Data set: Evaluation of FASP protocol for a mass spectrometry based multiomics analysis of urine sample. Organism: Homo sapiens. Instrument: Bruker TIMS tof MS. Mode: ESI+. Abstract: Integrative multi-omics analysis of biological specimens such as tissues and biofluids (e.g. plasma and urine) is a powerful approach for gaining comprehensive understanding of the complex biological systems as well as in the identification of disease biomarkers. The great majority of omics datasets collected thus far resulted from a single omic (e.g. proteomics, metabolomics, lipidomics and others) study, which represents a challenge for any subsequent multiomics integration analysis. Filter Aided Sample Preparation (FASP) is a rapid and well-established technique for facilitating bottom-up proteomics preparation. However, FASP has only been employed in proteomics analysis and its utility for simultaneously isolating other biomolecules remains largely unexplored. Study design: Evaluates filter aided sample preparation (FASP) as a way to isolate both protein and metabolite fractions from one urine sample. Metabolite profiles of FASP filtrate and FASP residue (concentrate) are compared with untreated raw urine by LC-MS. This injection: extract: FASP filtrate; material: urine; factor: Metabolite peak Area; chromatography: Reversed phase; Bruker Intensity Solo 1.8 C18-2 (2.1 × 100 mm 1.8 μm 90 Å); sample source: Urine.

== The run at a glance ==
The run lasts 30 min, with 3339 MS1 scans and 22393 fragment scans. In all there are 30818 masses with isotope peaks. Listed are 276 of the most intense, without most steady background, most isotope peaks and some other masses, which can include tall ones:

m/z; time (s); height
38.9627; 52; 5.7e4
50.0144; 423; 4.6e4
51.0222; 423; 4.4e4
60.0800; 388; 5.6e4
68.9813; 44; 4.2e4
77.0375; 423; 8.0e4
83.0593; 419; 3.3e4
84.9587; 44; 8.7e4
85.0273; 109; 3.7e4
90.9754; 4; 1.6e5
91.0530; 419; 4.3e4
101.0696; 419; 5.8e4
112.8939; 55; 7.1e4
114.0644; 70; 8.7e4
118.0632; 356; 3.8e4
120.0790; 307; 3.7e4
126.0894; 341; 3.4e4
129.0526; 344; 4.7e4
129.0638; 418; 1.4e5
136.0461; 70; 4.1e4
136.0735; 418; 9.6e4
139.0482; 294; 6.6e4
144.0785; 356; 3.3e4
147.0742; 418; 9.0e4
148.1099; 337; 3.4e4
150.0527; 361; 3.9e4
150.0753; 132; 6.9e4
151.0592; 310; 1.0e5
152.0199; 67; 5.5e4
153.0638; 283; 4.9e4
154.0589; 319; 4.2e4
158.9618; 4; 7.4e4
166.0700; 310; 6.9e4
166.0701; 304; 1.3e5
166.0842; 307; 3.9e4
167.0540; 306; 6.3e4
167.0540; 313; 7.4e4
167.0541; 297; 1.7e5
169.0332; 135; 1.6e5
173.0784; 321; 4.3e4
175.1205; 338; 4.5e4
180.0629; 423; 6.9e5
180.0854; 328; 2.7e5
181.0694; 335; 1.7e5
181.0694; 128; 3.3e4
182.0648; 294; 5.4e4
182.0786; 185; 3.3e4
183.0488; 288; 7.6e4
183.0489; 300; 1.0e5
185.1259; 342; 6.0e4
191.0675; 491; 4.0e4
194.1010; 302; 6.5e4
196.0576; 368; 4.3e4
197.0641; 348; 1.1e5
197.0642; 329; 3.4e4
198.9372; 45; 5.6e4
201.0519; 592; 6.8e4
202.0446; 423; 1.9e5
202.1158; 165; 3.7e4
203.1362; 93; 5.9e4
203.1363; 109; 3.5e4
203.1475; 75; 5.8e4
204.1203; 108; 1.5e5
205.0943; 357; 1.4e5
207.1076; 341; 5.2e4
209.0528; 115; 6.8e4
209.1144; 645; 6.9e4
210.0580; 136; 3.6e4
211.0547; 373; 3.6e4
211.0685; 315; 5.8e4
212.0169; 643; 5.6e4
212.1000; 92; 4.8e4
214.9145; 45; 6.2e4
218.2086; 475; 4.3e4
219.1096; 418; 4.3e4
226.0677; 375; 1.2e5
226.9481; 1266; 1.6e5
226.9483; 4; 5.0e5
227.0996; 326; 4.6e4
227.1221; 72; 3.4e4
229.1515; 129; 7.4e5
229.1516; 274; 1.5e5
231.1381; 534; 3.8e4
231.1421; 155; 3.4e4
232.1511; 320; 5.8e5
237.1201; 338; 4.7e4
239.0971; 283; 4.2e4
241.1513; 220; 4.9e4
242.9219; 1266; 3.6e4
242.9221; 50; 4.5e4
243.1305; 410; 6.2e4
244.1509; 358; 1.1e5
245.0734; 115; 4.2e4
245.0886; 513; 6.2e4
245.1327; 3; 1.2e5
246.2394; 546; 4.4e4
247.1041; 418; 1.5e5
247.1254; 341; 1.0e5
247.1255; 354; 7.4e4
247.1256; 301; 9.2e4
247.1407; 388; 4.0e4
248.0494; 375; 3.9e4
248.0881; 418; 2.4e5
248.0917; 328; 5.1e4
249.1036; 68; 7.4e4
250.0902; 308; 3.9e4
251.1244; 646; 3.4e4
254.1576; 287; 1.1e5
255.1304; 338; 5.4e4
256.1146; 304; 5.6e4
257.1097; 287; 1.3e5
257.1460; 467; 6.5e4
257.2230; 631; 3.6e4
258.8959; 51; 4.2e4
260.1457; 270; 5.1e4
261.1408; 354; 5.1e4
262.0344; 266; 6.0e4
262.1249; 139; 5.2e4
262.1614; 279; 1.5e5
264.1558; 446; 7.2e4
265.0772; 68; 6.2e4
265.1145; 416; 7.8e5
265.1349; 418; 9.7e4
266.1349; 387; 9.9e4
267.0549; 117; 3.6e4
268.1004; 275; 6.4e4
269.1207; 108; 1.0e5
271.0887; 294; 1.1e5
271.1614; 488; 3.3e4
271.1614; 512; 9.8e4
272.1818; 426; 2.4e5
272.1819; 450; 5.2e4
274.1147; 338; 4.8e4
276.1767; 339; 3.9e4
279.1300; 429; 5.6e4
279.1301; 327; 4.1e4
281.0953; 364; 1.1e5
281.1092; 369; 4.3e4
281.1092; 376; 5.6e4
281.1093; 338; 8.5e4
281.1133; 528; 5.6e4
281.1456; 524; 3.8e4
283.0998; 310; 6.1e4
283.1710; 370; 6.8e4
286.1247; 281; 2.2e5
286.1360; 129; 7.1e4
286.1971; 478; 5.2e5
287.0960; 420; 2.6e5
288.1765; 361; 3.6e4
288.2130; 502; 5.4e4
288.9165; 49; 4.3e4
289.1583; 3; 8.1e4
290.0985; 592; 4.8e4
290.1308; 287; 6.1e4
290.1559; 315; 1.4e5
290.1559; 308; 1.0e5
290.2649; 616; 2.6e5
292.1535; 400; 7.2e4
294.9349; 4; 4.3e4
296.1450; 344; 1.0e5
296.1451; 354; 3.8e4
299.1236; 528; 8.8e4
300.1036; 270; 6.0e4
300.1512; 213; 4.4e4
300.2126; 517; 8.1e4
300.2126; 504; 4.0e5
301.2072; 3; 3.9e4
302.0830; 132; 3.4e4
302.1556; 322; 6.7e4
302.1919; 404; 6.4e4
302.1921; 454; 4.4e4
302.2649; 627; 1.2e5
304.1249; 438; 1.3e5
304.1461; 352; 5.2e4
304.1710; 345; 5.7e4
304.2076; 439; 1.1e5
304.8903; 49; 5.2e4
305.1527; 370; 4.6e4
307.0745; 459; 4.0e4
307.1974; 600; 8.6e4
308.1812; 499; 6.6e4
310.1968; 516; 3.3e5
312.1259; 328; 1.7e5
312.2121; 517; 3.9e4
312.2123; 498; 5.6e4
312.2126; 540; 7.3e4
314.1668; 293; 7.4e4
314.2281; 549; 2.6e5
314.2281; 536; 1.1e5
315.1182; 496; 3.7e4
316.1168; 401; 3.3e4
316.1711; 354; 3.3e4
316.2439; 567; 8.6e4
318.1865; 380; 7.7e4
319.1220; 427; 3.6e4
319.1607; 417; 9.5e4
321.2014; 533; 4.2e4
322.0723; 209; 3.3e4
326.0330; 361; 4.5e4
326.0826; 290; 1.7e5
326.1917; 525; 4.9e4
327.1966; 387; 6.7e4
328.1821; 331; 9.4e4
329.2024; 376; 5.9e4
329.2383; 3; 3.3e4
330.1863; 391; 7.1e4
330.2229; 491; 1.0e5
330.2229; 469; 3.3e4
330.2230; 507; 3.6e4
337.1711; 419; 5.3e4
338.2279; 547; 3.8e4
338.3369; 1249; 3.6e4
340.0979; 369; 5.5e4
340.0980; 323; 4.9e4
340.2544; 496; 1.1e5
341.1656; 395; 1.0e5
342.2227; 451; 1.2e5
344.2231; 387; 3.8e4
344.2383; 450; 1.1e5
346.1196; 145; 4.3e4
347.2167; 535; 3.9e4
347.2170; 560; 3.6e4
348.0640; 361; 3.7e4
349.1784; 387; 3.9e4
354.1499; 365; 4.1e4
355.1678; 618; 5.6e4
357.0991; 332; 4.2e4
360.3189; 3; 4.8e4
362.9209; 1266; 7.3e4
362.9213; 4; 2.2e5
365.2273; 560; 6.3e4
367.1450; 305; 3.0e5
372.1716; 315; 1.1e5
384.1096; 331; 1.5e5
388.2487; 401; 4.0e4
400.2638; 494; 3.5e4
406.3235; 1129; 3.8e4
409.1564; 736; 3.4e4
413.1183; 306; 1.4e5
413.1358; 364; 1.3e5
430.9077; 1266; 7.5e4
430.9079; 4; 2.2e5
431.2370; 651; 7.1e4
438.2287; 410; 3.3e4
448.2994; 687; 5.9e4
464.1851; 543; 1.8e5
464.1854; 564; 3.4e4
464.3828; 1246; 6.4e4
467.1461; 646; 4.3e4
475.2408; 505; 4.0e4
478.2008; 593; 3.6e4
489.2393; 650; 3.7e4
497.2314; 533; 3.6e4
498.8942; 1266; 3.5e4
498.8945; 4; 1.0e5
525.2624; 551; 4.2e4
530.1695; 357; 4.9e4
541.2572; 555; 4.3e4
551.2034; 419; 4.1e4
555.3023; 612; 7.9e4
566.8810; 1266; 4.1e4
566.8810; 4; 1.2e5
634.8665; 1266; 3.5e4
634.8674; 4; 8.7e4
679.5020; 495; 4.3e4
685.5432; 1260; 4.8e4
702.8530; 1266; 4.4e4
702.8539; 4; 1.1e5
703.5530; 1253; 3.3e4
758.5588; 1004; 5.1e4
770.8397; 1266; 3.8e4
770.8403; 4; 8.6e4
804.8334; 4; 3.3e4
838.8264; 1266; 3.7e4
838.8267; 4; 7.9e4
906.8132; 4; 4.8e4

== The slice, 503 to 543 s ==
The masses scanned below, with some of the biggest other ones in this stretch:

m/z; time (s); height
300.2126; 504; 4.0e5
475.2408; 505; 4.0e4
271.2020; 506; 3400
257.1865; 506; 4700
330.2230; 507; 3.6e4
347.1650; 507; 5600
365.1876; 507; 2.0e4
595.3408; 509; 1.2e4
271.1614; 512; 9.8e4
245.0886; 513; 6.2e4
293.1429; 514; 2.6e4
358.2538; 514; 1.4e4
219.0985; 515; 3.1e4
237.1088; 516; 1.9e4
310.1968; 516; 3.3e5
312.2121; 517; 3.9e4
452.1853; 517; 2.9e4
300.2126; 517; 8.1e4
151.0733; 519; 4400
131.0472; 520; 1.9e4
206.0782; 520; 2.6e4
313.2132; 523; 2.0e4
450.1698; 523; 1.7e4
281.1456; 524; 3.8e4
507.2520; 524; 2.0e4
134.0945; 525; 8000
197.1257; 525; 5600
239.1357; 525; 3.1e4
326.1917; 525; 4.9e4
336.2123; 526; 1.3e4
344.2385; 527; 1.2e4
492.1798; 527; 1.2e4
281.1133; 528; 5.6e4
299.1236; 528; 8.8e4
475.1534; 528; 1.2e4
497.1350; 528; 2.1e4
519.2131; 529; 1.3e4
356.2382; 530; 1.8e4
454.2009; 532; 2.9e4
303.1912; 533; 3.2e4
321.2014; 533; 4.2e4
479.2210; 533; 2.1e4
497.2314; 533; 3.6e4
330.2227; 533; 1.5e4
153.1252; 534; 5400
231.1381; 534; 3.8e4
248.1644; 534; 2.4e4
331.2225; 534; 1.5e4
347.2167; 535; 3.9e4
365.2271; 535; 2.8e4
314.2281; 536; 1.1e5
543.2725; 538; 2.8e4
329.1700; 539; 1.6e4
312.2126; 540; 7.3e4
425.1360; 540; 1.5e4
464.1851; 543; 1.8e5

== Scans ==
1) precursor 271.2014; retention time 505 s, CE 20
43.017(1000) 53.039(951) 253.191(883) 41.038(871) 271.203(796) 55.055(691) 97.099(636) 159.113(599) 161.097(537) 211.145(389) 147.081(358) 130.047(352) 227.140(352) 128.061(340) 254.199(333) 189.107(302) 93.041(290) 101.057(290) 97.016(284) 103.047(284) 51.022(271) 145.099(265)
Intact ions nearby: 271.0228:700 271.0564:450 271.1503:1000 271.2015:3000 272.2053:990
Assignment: Tentative formulas, best first: C14H27N2O3+ 0.34. Losses from the precursor: H2O to 253.191. Low-mass fragments fit 97.099 C7H13+, 55.055 C4H7+, 43.017 C2H3O+, 41.038 C3H5+. The spectrum may be mixed.

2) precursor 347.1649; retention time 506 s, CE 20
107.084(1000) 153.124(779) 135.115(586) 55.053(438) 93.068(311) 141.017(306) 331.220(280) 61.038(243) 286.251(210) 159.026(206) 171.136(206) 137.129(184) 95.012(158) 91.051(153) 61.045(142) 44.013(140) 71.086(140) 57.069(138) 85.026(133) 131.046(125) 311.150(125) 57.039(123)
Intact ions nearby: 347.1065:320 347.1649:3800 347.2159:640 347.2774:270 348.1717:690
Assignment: Best ion formula, uncertain: C16H27O8+. This scan alone may not settle the call.
Annotated peaks: 55.053: C4H7+; 57.069: C4H9+; 71.086: C5H11+; 85.026: C4H5O2+; 93.068: C7H9+; 95.012: C5H3O2+; 107.084: C8H11+; 135.115: C10H15+; 141.017: C6H5O4+; 171.136: C10H19O2+; 311.150: C16H23O6+

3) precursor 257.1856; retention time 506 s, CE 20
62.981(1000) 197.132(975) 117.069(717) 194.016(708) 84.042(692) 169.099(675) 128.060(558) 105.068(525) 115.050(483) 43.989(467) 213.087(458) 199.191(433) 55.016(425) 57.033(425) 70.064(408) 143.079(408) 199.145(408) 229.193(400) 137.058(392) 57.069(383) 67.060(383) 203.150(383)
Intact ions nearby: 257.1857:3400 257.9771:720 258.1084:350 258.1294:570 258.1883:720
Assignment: Losses from the precursor: CO to 229.193. Low-mass fragments fit 70.064 C4H8N+, 57.069 C4H9+, 57.033 C3H5O+, 55.016 C3H3O+. Often a marker: 70.064 (proline immonium); isomers are possible.

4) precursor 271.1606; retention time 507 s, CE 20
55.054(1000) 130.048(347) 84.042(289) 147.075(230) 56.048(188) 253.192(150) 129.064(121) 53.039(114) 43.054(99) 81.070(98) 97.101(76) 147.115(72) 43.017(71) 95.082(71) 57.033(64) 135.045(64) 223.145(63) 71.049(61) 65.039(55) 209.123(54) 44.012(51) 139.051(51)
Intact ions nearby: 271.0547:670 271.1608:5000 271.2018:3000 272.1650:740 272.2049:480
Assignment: Low-mass fragments fit 97.101 C7H13+, 57.033 C3H5O+, 56.048 C3H6N+, 55.054 C4H7+, 43.054 C3H7+, 43.017 C2H3O+.

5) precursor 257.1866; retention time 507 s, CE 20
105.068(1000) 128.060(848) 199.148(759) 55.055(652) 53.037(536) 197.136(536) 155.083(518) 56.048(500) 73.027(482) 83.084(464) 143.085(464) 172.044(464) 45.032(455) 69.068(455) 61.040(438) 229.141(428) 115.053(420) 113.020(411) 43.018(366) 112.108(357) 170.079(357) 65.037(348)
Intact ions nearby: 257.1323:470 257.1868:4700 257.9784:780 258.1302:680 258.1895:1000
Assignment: Low-mass fragments fit 83.084 C6H11+, 73.027 C3H5O2+, 69.068 C5H9+, 56.048 C3H6N+, 55.055 C4H7+, 45.032 C2H5O+, 43.018 C2H3O+.

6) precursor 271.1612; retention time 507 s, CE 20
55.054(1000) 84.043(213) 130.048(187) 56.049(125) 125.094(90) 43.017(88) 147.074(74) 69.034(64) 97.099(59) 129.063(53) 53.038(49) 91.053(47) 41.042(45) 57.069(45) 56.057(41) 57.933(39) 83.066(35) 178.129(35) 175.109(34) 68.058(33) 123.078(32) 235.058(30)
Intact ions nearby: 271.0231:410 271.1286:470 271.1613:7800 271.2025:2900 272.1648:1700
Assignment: Tentatively the lipid FA 8:1 amide of glutamine (C13H22N2O4, [M+H]+).
Annotated peaks: 43.017: C2H3O+; 53.038: C4H5+; 55.054: C4H7+; 56.049: C3H6N+; 57.069: C4H9+; 69.034: C4H5O+; 84.043: C4H6NO+; 91.053: C7H7+; 97.099: C7H13+; 125.094: C8H13O+; 129.063: C5H9N2O2+; 130.048: C5H8NO3+; 147.074: C5H11N2O3+

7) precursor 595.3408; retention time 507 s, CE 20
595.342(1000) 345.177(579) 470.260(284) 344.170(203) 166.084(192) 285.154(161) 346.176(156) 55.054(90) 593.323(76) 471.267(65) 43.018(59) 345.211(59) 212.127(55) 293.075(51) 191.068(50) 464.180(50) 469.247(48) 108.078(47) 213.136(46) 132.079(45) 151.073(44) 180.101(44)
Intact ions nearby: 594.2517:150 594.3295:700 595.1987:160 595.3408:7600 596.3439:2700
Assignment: Low-mass fragments fit 55.054 C4H7+, 43.018 C2H3O+.

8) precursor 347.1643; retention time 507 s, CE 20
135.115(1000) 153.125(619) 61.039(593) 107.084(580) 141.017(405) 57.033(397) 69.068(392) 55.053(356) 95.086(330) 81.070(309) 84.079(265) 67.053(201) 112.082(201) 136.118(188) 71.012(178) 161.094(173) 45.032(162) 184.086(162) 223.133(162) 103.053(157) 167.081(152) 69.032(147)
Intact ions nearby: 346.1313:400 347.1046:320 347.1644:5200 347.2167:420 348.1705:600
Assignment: Tentative formulas, best first: C11H27N2O10+ 0.11. Low-mass fragments fit 95.086 C7H11+, 84.079 C5H10N+, 71.012 C3H3O2+, 69.068 C5H9+, 57.033 C3H5O+, 55.053 C4H7+, 45.032 C2H5O+. Often a marker: 84.079 (lysine or pipecolate immonium); isomers are possible.

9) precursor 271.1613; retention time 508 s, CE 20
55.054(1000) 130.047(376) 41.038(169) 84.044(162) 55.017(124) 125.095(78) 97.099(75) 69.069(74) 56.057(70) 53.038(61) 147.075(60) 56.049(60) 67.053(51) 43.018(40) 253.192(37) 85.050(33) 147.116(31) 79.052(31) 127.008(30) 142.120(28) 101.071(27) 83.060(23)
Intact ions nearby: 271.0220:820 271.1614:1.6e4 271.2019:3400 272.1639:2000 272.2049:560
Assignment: Tentatively the lipid FA 8:1 amide of glutamine (C13H22N2O4, [M+H]+).
Annotated peaks: 41.038: C3H5+; 53.038: C4H5+; 55.017: C3H3O+; 55.054: C4H7+; 56.049: C3H6N+; 67.053: C5H7+; 69.069: C5H9+; 84.044: C4H6NO+; 97.099: C7H13+; 125.095: C8H13O+; 130.047: C5H8NO3+; 147.075: C5H11N2O3+

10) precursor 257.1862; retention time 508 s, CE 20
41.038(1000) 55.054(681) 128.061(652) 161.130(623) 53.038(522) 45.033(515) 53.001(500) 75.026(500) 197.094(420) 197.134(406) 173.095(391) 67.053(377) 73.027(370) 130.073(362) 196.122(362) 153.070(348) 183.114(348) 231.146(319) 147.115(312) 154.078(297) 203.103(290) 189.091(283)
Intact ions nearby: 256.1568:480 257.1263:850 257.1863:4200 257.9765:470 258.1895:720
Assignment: Tentative formulas, best first: C18H25O+ 0.25. Low-mass fragments fit 73.027 C3H5O2+, 55.054 C4H7+, 45.033 C2H5O+, 41.038 C3H5+.

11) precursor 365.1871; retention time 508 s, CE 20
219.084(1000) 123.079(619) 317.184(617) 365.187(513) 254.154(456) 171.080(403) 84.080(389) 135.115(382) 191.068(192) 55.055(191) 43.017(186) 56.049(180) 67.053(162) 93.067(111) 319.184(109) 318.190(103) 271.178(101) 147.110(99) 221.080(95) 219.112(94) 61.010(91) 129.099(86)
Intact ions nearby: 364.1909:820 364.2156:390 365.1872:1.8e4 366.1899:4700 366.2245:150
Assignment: Ion C16H33N2O3S2+, likely [M+H]+ of C16H32N2O3S2; structure open. This scan alone may not settle the call.
Possible structures for C16H32N2O3S2 [M+H]+ (probability): 0.13 CSCCC(CCCCC(=O)NCCCCC(N)C(=O)O)SC (in silico); 0.87 other
Annotated peaks: 43.017: C2H3O+; 55.055: C4H7+; 56.049: C3H6N+; 61.010: C2H5S+; 67.053: C5H7+; 84.080: C5H10N+; 93.067: C2H9N2O2+; 123.079: C8H11O+; 135.115: C10H15+; 171.080: C12H11O+; 219.084: C10H19OS2+; 254.154: C14H24NOS+; 319.184: C15H31N2OS2+; 365.187: precursor

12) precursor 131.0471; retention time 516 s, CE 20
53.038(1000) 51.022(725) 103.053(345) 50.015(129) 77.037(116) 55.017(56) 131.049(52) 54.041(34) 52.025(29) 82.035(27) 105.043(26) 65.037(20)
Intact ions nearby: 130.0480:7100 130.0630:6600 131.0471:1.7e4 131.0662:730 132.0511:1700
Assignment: Ion formula C9H7O+; adduct and structure open. Possibly formed in the source.
Annotated peaks: 51.022: C4H3+; 55.017: C3H3O+; 77.037: C6H5+; 103.053: C8H7+; 131.049: precursor

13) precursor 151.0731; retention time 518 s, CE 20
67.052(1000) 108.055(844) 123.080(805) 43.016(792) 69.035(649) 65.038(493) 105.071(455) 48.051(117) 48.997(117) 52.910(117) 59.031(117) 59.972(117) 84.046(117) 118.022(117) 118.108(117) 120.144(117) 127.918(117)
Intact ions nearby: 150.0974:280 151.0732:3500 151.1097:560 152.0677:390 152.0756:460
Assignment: Ion formula C9H11O2+; adduct and structure open. This scan alone may not settle the call.
Annotated peaks: 43.016: C2H3O+; 65.038: C5H5+; 67.052: C5H7+; 123.080: C8H11O+

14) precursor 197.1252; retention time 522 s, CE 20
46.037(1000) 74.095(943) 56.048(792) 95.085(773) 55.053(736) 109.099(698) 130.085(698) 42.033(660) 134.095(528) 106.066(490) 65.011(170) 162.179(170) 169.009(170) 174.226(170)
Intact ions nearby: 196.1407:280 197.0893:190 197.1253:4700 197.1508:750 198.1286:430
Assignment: Best ion formula, uncertain: C10H17N2O2+. This scan alone may not settle the call.
Annotated peaks: 42.033: C2H4N+; 55.053: C4H7+; 56.048: C3H6N+; 74.095: C4H12N+; 95.085: C7H11+; 106.066: C7H8N+; 109.099: C8H13+; 130.085: C6H12NO2+; 134.095: C9H12N+

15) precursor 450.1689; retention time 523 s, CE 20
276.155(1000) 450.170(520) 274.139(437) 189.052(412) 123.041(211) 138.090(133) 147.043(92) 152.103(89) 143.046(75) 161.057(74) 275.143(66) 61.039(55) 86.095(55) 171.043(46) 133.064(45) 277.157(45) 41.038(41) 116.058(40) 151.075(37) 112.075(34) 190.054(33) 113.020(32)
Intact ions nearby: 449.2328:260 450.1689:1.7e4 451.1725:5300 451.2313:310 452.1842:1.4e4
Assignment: Best ion formula, uncertain: C22H28NO9+. This scan alone may not settle the call.

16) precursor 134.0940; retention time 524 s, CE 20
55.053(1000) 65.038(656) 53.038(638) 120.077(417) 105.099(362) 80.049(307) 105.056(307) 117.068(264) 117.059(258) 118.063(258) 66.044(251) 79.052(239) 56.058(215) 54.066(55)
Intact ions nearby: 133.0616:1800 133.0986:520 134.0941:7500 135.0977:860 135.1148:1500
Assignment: Appears at about the same time as scan 14, whose fragments include this mass, so it may be a piece formed before the scan. From this scan alone: Ion formula C9H12N+; adduct and structure open. This scan alone may not settle the call.
Annotated peaks: 53.038: C4H5+; 55.053: C4H7+; 65.038: C5H5+; 79.052: C6H7+; 80.049: C5H6N+; 117.068: C9H9+; 118.063: C8H8N+

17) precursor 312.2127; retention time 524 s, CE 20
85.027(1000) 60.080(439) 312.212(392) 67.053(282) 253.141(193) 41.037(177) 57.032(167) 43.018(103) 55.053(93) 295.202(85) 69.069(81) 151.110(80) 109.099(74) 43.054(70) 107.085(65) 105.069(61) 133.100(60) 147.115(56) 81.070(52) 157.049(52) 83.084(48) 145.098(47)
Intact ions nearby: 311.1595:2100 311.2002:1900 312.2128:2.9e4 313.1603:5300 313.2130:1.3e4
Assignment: Losses from the precursor: C3H9N to 253.141. Low-mass fragments fit 69.069 C5H9+, 60.080 C3H10N+, 57.032 C3H5O+, 55.053 C4H7+, 43.054 C3H7+, 43.018 C2H3O+, 41.037 C3H5+.

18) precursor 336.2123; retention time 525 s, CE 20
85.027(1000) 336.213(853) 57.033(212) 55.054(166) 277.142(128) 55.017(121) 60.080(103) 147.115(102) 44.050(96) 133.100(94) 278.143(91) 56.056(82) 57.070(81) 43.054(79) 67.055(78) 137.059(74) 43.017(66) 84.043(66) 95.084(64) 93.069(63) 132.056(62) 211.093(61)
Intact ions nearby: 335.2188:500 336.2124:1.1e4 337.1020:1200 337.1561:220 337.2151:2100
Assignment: Best ion formula, uncertain: C19H30NO4+. This scan alone may not settle the call.
Annotated peaks: 43.017: C2H3O+; 43.054: C3H7+; 44.050: C2H6N+; 55.017: C3H3O+; 55.054: C4H7+; 57.033: C3H5O+; 57.070: C4H9+; 60.080: C3H10N+; 67.055: C5H7+; 84.043: C4H6NO+; 85.027: C4H5O2+; 93.069: C7H9+; 95.084: C7H11+; 133.100: C10H13+; 137.059: C8H9O2+; 147.115: C11H15+; 211.093: C11H15O4+; 277.142: C16H21O4+; 336.213: precursor

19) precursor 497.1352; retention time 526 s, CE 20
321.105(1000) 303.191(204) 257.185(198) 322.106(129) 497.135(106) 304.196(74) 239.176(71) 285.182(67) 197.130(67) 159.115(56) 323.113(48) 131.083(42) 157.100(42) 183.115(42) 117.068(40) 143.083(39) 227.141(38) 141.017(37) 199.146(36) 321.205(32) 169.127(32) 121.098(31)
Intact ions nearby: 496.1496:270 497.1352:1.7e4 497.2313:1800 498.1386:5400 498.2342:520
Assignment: [M+Na]+ of C24H26O10; a weak lead is Enterolactone 3''-glucuronide, O=C1OCC(Cc2cccc(OC3OC(C(=O)O)C(O)C(O)C3O)c2)C1Cc1cccc(O)c1 or something close to it. Likely class: Lignan glycosides. Another ion of the same compound would help confirm this.
Annotated peaks: 157.100: C12H13+; 321.105: C18H18NaO4+; 323.113: C16H19O7+; 497.135: precursor

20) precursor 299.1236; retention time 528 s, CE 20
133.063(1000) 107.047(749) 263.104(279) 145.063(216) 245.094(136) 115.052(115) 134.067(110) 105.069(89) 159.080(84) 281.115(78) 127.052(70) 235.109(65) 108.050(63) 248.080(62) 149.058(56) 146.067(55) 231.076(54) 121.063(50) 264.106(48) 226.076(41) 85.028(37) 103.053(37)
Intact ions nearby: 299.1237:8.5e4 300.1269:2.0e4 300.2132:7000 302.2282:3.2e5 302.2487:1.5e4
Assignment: [M+H]+ of C18H18O4, probably Enterolactone, O=C1OCC(Cc2cccc(O)c2)C1Cc1cccc(O)c1. Likely class: Furanoid lignans.
Possible structures for C18H18O4 [M+H]+ (probability): 0.88 Enterolactone, O=C1OCC(Cc2cccc(O)c2)C1Cc1cccc(O)c1; 0.12 other
Annotated peaks: 105.069: C8H9+; 107.047: C7H7O+ (*Cc1cccc(O)c1); 115.052: C9H7+; 121.063: C8H9O+; 127.052: C10H7+; 133.063: C9H9O+; 145.063: C10H9O+; 149.058: C9H9O2+; 159.080: C11H11O+; 235.109: C17H15O+; 245.094: C18H13O+; 263.104: C18H15O2+; 281.115: C18H17O3+

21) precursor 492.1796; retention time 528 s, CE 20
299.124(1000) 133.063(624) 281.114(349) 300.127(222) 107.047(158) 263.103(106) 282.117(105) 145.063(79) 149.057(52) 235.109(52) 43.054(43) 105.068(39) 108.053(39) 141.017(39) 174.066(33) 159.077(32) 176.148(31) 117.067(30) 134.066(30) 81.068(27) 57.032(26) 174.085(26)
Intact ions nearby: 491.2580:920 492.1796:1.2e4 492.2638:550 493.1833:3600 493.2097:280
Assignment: Appears at about the same time as scan 19, and the two masses fit one molecule, C24H26O10, as [M+Na]+ there and [M+NH4]+ here. [M+NH4]+ of C24H26O10; a weak lead is Enterolactone 3''-glucuronide, O=C1OCC(Cc2cccc(OC3OC(C(=O)O)C(O)C(O)C3O)c2)C1Cc1cccc(O)c1 or something close to it. Likely class: Lignan glycosides.
Possible structures for C24H26O10 [M+NH4]+ (probability): 0.26 Enterolactone 3''-glucuronide, O=C1OCC(Cc2cccc(OC3OC(C(=O)O)C(O)C(O)C3O)c2)C1Cc1cccc(O)c1; 0.24 Enterolactone 3'-glucuronide, O=C1OCC(Cc2cccc(O)c2)C1Cc1cccc(OC2OC(C(=O)O)C(O)C(O)C2O)c1; 0.50 other
Annotated peaks: 43.054: C3H7+; 107.047: C7H7O+; 133.063: C9H9O+; 145.063: C10H9O+; 235.109: C17H15O+; 263.103: C18H15O2+; 281.114: C18H17O3+; 299.124: C18H19O4+

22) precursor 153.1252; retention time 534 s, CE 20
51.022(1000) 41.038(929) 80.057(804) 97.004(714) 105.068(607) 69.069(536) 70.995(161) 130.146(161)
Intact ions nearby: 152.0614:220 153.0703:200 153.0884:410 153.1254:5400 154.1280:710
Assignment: Best ion formula, uncertain: C10H17O+. Possibly formed in the source.
Annotated peaks: 41.038: C3H5+; 51.022: C4H3+; 69.069: C5H9+; 105.068: C8H9+

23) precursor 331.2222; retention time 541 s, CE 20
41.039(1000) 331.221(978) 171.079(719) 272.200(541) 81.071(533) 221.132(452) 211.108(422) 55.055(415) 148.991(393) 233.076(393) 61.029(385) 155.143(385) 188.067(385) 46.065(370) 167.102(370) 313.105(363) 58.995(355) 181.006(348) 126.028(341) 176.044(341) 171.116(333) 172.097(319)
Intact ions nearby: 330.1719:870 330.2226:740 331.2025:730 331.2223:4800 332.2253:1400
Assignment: Best ion formula, uncertain: C21H31O3+. This scan alone may not settle the call.

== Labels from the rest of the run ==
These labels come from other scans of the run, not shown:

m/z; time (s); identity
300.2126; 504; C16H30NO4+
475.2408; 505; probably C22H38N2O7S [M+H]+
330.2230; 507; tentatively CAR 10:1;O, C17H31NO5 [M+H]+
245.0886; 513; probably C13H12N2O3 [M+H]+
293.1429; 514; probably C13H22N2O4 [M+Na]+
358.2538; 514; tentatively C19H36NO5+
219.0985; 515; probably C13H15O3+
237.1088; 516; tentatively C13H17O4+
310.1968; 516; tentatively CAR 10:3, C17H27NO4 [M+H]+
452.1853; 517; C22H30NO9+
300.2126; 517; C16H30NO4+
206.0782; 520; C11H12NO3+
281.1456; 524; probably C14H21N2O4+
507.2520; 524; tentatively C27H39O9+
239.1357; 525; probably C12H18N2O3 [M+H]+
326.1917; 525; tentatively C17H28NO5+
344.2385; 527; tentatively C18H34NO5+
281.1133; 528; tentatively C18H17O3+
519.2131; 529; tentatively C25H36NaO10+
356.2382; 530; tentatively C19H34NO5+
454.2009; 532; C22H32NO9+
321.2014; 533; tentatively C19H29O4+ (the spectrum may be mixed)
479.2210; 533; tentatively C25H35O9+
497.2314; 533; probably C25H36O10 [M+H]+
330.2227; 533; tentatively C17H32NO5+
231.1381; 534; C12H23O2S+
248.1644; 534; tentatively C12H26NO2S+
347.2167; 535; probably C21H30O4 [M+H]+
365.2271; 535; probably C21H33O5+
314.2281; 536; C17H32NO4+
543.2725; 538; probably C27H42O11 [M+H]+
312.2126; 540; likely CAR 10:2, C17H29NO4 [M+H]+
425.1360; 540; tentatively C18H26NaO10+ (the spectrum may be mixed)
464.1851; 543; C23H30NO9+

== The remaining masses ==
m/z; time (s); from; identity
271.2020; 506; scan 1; not assigned
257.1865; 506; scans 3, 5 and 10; not assigned
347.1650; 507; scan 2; tentatively C16H27O8+
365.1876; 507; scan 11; probably C16H32N2O3S2 [M+H]+
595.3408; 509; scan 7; not assigned
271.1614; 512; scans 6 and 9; tentatively FA 8:1 amide of glutamine, C13H22N2O4 [M+H]+
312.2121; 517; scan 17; not assigned
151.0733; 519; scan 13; probably C9H11O2+
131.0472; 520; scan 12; C9H7O+
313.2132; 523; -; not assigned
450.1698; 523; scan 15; tentatively C22H28NO9+
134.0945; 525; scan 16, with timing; C9H12N+, probably an in-source fragment of the molecule that gives 197.1257 (tentatively C10H17N2O2+)
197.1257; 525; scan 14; tentatively C10H17N2O2+
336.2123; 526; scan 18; tentatively C19H30NO4+
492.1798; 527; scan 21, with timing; probably [M+NH4]+ of the molecule that gives 497.1350 (tentatively Enterolactone 3''-glucuronide or an isomer)
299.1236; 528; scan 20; likely Enterolactone, C18H18O4 [M+H]+
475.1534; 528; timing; probably [M+H]+ of the molecule that gives 497.1350 (tentatively Enterolactone 3''-glucuronide or an isomer)
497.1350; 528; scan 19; tentatively Enterolactone 3''-glucuronide or an isomer, C24H26O10 [M+Na]+
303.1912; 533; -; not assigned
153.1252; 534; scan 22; tentatively C10H17O+
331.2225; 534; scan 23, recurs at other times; tentatively C21H31O3+ (perhaps background, or a peak's tail)
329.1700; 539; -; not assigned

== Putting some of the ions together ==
- At 528 s, 3 masses probably come from one molecule, tentatively Enterolactone 3''-glucuronide or an isomer (C24H26O10): 497.1350 [M+Na]+, 475.1534 [M+H]+ and 492.1798 [M+NH4]+.